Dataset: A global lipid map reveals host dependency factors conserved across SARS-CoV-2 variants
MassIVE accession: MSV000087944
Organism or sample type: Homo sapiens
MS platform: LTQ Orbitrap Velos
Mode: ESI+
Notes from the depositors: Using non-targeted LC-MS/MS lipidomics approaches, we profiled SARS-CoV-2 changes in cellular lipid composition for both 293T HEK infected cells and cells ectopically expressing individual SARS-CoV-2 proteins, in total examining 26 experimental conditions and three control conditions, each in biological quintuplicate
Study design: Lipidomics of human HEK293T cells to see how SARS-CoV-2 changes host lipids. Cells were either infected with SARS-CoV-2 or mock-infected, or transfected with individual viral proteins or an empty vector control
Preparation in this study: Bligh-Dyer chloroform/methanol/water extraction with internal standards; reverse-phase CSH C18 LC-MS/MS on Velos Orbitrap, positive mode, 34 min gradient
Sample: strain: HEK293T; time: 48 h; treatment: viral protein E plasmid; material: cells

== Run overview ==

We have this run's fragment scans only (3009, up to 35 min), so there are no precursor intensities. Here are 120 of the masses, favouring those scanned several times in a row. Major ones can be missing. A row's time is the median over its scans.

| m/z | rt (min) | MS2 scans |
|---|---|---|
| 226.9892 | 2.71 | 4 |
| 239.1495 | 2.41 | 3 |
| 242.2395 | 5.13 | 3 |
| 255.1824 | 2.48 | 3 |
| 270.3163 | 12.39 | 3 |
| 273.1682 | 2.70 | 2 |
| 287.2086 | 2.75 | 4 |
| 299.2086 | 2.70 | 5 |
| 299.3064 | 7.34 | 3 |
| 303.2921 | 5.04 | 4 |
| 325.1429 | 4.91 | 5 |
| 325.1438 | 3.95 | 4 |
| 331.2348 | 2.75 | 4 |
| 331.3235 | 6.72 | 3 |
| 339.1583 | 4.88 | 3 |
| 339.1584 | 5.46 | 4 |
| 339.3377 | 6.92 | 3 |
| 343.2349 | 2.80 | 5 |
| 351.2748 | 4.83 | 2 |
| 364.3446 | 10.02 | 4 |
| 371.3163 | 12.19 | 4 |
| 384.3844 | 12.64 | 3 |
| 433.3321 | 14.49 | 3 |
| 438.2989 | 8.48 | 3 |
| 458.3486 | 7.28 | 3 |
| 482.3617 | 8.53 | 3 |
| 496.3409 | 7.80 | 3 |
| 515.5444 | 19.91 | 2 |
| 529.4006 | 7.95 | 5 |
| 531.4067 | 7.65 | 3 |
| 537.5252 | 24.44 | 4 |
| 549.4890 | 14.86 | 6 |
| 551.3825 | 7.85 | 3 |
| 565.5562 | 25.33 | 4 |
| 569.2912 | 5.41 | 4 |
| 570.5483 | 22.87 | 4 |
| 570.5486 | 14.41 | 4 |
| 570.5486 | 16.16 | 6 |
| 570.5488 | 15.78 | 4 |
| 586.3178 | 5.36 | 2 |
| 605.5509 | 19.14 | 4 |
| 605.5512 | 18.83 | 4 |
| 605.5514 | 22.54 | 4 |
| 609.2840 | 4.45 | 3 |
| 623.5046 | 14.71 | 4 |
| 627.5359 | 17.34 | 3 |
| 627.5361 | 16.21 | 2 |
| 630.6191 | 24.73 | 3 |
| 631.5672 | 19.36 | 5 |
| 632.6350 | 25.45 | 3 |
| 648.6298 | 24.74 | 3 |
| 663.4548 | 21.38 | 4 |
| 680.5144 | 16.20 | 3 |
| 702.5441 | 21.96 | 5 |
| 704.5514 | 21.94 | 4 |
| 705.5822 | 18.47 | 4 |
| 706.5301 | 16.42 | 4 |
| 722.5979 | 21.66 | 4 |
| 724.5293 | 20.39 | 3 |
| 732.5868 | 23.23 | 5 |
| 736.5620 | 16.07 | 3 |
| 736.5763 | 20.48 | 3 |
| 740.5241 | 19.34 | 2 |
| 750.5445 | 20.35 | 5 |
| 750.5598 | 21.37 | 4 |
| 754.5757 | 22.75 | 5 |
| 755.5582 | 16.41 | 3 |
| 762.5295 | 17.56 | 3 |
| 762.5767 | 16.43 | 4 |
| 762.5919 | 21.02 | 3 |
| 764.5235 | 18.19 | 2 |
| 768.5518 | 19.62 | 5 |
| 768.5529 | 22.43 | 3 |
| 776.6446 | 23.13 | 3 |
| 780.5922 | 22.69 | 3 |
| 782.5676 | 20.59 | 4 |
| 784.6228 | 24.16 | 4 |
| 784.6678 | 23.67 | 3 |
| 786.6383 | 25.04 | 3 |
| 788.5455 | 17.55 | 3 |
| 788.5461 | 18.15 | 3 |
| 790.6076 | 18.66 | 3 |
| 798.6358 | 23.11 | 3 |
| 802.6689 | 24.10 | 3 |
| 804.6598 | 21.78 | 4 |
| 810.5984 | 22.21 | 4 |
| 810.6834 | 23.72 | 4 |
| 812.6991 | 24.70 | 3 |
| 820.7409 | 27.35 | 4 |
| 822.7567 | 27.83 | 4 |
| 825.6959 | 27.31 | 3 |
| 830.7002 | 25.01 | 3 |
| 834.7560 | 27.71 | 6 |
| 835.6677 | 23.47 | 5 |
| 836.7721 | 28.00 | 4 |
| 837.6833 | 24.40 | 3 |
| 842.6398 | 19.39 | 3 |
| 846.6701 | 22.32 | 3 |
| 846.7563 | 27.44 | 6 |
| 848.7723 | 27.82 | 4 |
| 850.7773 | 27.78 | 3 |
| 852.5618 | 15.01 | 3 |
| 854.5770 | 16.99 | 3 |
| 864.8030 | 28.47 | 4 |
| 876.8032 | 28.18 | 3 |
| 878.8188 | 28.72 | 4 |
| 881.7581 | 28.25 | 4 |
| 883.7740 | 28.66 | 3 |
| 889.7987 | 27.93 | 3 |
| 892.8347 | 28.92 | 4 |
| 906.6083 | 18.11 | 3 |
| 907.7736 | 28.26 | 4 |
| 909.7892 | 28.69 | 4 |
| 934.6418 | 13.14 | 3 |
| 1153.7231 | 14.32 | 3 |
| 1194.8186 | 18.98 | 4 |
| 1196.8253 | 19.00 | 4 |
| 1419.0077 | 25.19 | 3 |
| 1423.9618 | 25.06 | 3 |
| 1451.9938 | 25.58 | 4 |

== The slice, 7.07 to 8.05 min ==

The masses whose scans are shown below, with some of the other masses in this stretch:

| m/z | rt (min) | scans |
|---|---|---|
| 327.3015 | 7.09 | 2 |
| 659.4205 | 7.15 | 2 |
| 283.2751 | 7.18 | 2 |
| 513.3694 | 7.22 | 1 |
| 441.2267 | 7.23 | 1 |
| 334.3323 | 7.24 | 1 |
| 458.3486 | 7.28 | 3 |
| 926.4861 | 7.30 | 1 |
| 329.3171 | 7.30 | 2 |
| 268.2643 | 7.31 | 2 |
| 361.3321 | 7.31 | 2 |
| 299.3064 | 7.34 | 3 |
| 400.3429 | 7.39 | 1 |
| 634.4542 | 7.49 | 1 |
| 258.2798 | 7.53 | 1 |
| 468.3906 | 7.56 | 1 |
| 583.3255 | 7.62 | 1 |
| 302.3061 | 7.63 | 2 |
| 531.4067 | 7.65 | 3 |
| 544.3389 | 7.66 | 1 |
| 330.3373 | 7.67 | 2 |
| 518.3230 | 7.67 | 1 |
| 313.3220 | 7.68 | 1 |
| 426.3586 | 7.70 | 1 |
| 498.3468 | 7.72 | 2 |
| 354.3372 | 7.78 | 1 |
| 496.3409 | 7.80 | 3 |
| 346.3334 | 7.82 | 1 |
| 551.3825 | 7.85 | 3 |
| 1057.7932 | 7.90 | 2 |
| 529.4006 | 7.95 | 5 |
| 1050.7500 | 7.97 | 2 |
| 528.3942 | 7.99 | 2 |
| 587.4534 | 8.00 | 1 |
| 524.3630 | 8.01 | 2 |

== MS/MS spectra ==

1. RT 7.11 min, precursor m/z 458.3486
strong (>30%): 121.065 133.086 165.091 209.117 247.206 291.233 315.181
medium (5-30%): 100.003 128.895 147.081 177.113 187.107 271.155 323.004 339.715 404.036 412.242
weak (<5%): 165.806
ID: Ion C25H48NO6+, likely [M+NH4]+ of C25H44O6; structure open. Estimated probability 0.99. Likely class: Benzene and substituted derivatives.
Fragment ions:
121.065: C8H9O+
147.081: C10H11O+
165.091: C10H13O2+
209.117: C12H17O3+
247.206: C17H27O+
271.155: C14H23O5+
315.181: C16H27O6+
Structure candidates for C25H44O6 [M+NH4]+, most likely first:
CCCCCCC(C)(C)c1ccc(OCCOCCOCCOCCOCCO)cc1: 43%
CCCCCCCCCc1ccc(OCCOCCOCCOCCOCCO)cc1: 11%
CCCCCC(C)(CC)c1ccc(OCCOCCOCCOCCOCCO)cc1: 4%
CCC(C)CCC(CC)c1ccc(OCCOCCOCCOCCOCCO)cc1: 4%
other: 38%

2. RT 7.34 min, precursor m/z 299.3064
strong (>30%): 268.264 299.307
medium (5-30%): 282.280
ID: Ion C18H39N2O+, likely [M+H]+ of C18H38N2O; structure open. Estimated probability 1.00.
Fragment ions:
268.264: C17H34NO+
282.280: C18H36NO+
299.307: C18H39N2O+ (precursor)
Structure candidates for C18H38N2O [M+H]+, most likely first:
N-[3-(methylamino)propyl]tetradecanamide, CCCCCCCCCCCCCC(=O)NCCCNC: 39%
other: 61%

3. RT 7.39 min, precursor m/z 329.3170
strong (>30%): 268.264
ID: Ion formula C19H41N2O2+; adduct and structure open. Estimated probability 0.95.
Fragment ions:
268.264: C17H34NO+

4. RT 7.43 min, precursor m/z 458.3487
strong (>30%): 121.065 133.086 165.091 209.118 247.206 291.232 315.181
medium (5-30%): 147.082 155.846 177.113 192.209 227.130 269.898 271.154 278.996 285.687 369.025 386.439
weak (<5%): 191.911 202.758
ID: Ion C25H48NO6+, likely [M+NH4]+ of C25H44O6; structure open. Estimated probability 0.99. Likely class: Benzene and substituted derivatives.
Fragment ions:
121.065: C8H9O+
165.091: C10H13O2+
209.118: C12H17O3+
247.206: C17H27O+
271.154: C14H23O5+
315.181: C16H27O6+
Structure candidates for C25H44O6 [M+NH4]+, most likely first:
CCCCCCC(C)(C)c1ccc(OCCOCCOCCOCCOCCO)cc1: 43%
CCCCCCCCCc1ccc(OCCOCCOCCOCCOCCO)cc1: 11%
CCCCCC(C)(CC)c1ccc(OCCOCCOCCOCCOCCO)cc1: 4%
CCC(C)CCC(CC)c1ccc(OCCOCCOCCOCCOCCO)cc1: 4%
other: 38%

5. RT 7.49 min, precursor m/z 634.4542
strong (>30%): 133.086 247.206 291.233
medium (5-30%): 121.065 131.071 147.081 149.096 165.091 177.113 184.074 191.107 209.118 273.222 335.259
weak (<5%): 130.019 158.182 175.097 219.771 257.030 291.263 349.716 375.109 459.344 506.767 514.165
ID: [M+NH4]+ of C33H60O10: Nonoxynol-9, CCCCCCCCCc1ccc(OCCOCCOCCOCCOCCOCCOCCOCCOCCO)cc1, or an isomer much like it. Estimated probability 0.99. Likely class: Phenol ethers.
Fragment ions:
121.065: C8H9O+
131.071: C6H11O3+
133.086: C6H13O3+
147.081: C10H11O+
149.096: C10H13O+
165.091: C10H13O2+
177.113: C8H17O4+
191.107: C12H15O2+
209.118: C12H17O3+
247.206: C17H27O+
273.222: C19H29O+
291.233: C19H31O2+
335.259: C21H35O3+
Structure candidates for C33H60O10 [M+NH4]+, most likely first:
Nonoxynol-9, CCCCCCCCCc1ccc(OCCOCCOCCOCCOCCOCCOCCOCCOCCO)cc1: 37%
CCC(C)CC(C)(CC)c1ccc(OCCOCCOCCOCCOCCOCCOCCOCCOCCO)cc1: 6%
CCC(C)CCC(CC)c1ccc(OCCOCCOCCOCCOCCOCCOCCOCCOCCO)cc1: 5%
CCCCCCC(C)(C)c1ccc(OCCOCCOCCOCCOCCOCCOCCOCCOCCO)cc1: 4%
other: 48%

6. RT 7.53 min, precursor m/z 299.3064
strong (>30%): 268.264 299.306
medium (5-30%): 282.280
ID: Ion C18H39N2O+, likely [M+H]+ of C18H38N2O; structure open. Estimated probability 1.00.
Fragment ions:
268.264: C17H34NO+
282.280: C18H36NO+
299.306: C18H39N2O+ (precursor)
Structure candidates for C18H38N2O [M+H]+, most likely first:
N-[3-(methylamino)propyl]tetradecanamide, CCCCCCCCCCCCCC(=O)NCCCNC: 44%
other: 56%

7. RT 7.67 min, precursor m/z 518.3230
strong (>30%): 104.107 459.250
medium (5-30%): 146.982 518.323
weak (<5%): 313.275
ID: Likely the lipid LPC 16:0 (C24H50NO7P, [M+Na]+). Estimated probability 0.73.
Fragment ions:
104.107: C5H14NO+
146.982: C2H5NaO4P+
313.275: C19H37O3+
459.250: C21H41NaO7P+
518.323: C24H50NNaO7P+ (precursor)

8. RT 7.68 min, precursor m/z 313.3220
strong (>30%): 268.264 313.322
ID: Ion C19H41N2O+, likely [M+H]+ of C19H40N2O; structure open. Estimated probability 0.90.
Fragment ions:
268.264: C17H34NO+
313.322: C19H41N2O+ (precursor)
Structure candidates for C19H40N2O [M+H]+, most likely first:
N-[3-(dimethylamino)propyl]tetradecanamide, CCCCCCCCCCCCCC(=O)NCCCN(C)C: 43%
N-[2-(dimethylamino)ethyl]pentadecanamide, CCCCCCCCCCCCCCC(=O)NCCN(C)C: 7%
N-[2-(dimethylamino)ethyl]-N-methyltetradecanamide, CCCCCCCCCCCCCC(=O)N(C)CCN(C)C: 6%
N-[3-(dimethylamino)propyl]-2-hexyloctanamide, CCCCCCC(CCCCCC)C(=O)NCCCN(C)C: 5%
other: 39%

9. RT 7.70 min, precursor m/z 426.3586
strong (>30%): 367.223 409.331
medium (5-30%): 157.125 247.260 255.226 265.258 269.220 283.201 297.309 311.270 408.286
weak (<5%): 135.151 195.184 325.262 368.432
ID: Ion formula probably C25H48NO4+. Some main peaks are unassigned, so the spectrum may be mixed.

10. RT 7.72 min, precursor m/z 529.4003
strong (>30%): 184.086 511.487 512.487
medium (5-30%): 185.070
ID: Ion formula probably C32H53N2O4+. A better scan would help confirm this. Some main peaks are unassigned, so the spectrum may be mixed.

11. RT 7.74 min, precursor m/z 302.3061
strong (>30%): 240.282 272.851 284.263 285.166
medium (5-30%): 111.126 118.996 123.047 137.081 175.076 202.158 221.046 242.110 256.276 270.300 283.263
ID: Ion formula C18H40NO2+; adduct and structure open. Some main peaks are unassigned, so the spectrum may be mixed.

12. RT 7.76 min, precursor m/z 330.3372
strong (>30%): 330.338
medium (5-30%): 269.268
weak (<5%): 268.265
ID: Ion formula C20H44NO2+; adduct and structure open. A better scan would help confirm this.

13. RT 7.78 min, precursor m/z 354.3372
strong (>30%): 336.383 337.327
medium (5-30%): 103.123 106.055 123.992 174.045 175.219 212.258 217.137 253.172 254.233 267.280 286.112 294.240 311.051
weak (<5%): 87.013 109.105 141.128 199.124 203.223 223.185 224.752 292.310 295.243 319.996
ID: Ion formula probably C22H44NO2+. A better scan would help confirm this. Some main peaks are unassigned, so the spectrum may be mixed.

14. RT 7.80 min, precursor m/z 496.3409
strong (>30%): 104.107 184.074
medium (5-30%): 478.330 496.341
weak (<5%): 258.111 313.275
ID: [M+H]+ of LPC 16:0, C24H50NO7P (rule-based lipid annotation).
Fragment ions:
104.107: C5H14NO+
184.074: C5H15NO4P+
478.330: C24H49NO6P+
496.341: C24H51NO7P+ (precursor)

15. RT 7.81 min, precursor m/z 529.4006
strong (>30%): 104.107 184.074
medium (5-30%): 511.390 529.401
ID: Precursor ion composition C32H53N2O4+; no structure assigned.
Fragment ions:
104.107: C5H14NO+
511.390: C32H51N2O3+
529.401: C32H53N2O4+ (precursor)

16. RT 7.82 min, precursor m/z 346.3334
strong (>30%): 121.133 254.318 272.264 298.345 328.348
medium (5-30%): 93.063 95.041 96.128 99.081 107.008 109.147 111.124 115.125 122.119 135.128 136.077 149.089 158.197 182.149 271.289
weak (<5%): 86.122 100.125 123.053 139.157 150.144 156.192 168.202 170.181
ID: Low-mass fragments fit 136.077 C8H10NO+, 99.081 C6H11O+. Formula: undetermined. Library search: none.

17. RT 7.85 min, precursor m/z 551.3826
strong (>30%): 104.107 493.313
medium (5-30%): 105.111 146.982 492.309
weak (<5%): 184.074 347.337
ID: Ion formula probably C32H52N2NaO4+. Another ion of the same compound would help confirm this.

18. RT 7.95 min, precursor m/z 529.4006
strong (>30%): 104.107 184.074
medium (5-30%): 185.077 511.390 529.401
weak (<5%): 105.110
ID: The ion is best explained as C32H53N2O4+.
Fragment ions:
104.107: C5H14NO+
511.390: C32H51N2O3+
529.401: C32H53N2O4+ (precursor)

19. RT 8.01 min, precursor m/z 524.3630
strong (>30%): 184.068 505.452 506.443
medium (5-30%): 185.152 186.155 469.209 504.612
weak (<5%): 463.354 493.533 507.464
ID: Ion formula probably C26H53NO7P+. What was isolated is the M+2 isotope of that ion.

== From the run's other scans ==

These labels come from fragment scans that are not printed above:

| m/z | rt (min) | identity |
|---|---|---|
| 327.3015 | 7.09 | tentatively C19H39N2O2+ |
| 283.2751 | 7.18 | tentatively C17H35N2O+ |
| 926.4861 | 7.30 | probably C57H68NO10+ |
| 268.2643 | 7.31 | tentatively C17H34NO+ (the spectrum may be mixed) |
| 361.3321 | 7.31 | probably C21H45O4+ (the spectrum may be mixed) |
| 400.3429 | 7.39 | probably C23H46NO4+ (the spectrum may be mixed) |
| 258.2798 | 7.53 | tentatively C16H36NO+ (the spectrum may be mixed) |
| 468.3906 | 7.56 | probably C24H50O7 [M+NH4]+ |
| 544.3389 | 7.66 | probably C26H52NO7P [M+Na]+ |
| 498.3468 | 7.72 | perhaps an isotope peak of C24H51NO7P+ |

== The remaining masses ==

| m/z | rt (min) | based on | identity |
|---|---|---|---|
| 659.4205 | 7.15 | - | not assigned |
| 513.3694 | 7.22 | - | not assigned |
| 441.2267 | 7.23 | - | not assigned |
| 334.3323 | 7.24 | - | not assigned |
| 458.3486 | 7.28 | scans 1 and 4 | probably C25H44O6 [M+NH4]+ |
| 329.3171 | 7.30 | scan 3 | C19H41N2O2+ |
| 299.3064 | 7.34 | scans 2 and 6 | probably C18H38N2O [M+H]+ |
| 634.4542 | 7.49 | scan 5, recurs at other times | Nonoxynol-9 or an isomer, C33H60O10 [M+NH4]+, usually a lab contaminant (perhaps background, or a peak's tail) |
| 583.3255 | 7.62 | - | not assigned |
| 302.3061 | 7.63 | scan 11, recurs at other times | probably C18H40NO2+ (the spectrum may be mixed) (perhaps background, or a peak's tail) |
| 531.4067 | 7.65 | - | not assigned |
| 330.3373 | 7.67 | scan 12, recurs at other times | probably C20H44NO2+ (perhaps background, or a peak's tail) |
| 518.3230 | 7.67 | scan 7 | likely LPC 16:0, C24H50NO7P [M+Na]+ |
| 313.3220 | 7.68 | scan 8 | probably C19H40N2O [M+H]+ |
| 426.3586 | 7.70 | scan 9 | tentatively C25H48NO4+ (the spectrum may be mixed) |
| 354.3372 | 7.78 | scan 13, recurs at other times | tentatively C22H44NO2+ (the spectrum may be mixed) (perhaps background, or a peak's tail) |
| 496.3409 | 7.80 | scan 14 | LPC 16:0, C24H50NO7P [M+H]+ |
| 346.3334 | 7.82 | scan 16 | not assigned |
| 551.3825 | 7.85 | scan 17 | tentatively C32H52N2NaO4+ |
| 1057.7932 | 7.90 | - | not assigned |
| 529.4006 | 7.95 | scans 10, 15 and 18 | tentatively C32H53N2O4+ (the spectrum may be mixed) |
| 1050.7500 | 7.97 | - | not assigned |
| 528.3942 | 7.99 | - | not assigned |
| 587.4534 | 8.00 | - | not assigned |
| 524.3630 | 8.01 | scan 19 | perhaps an isotope peak of C26H53NO7P+ |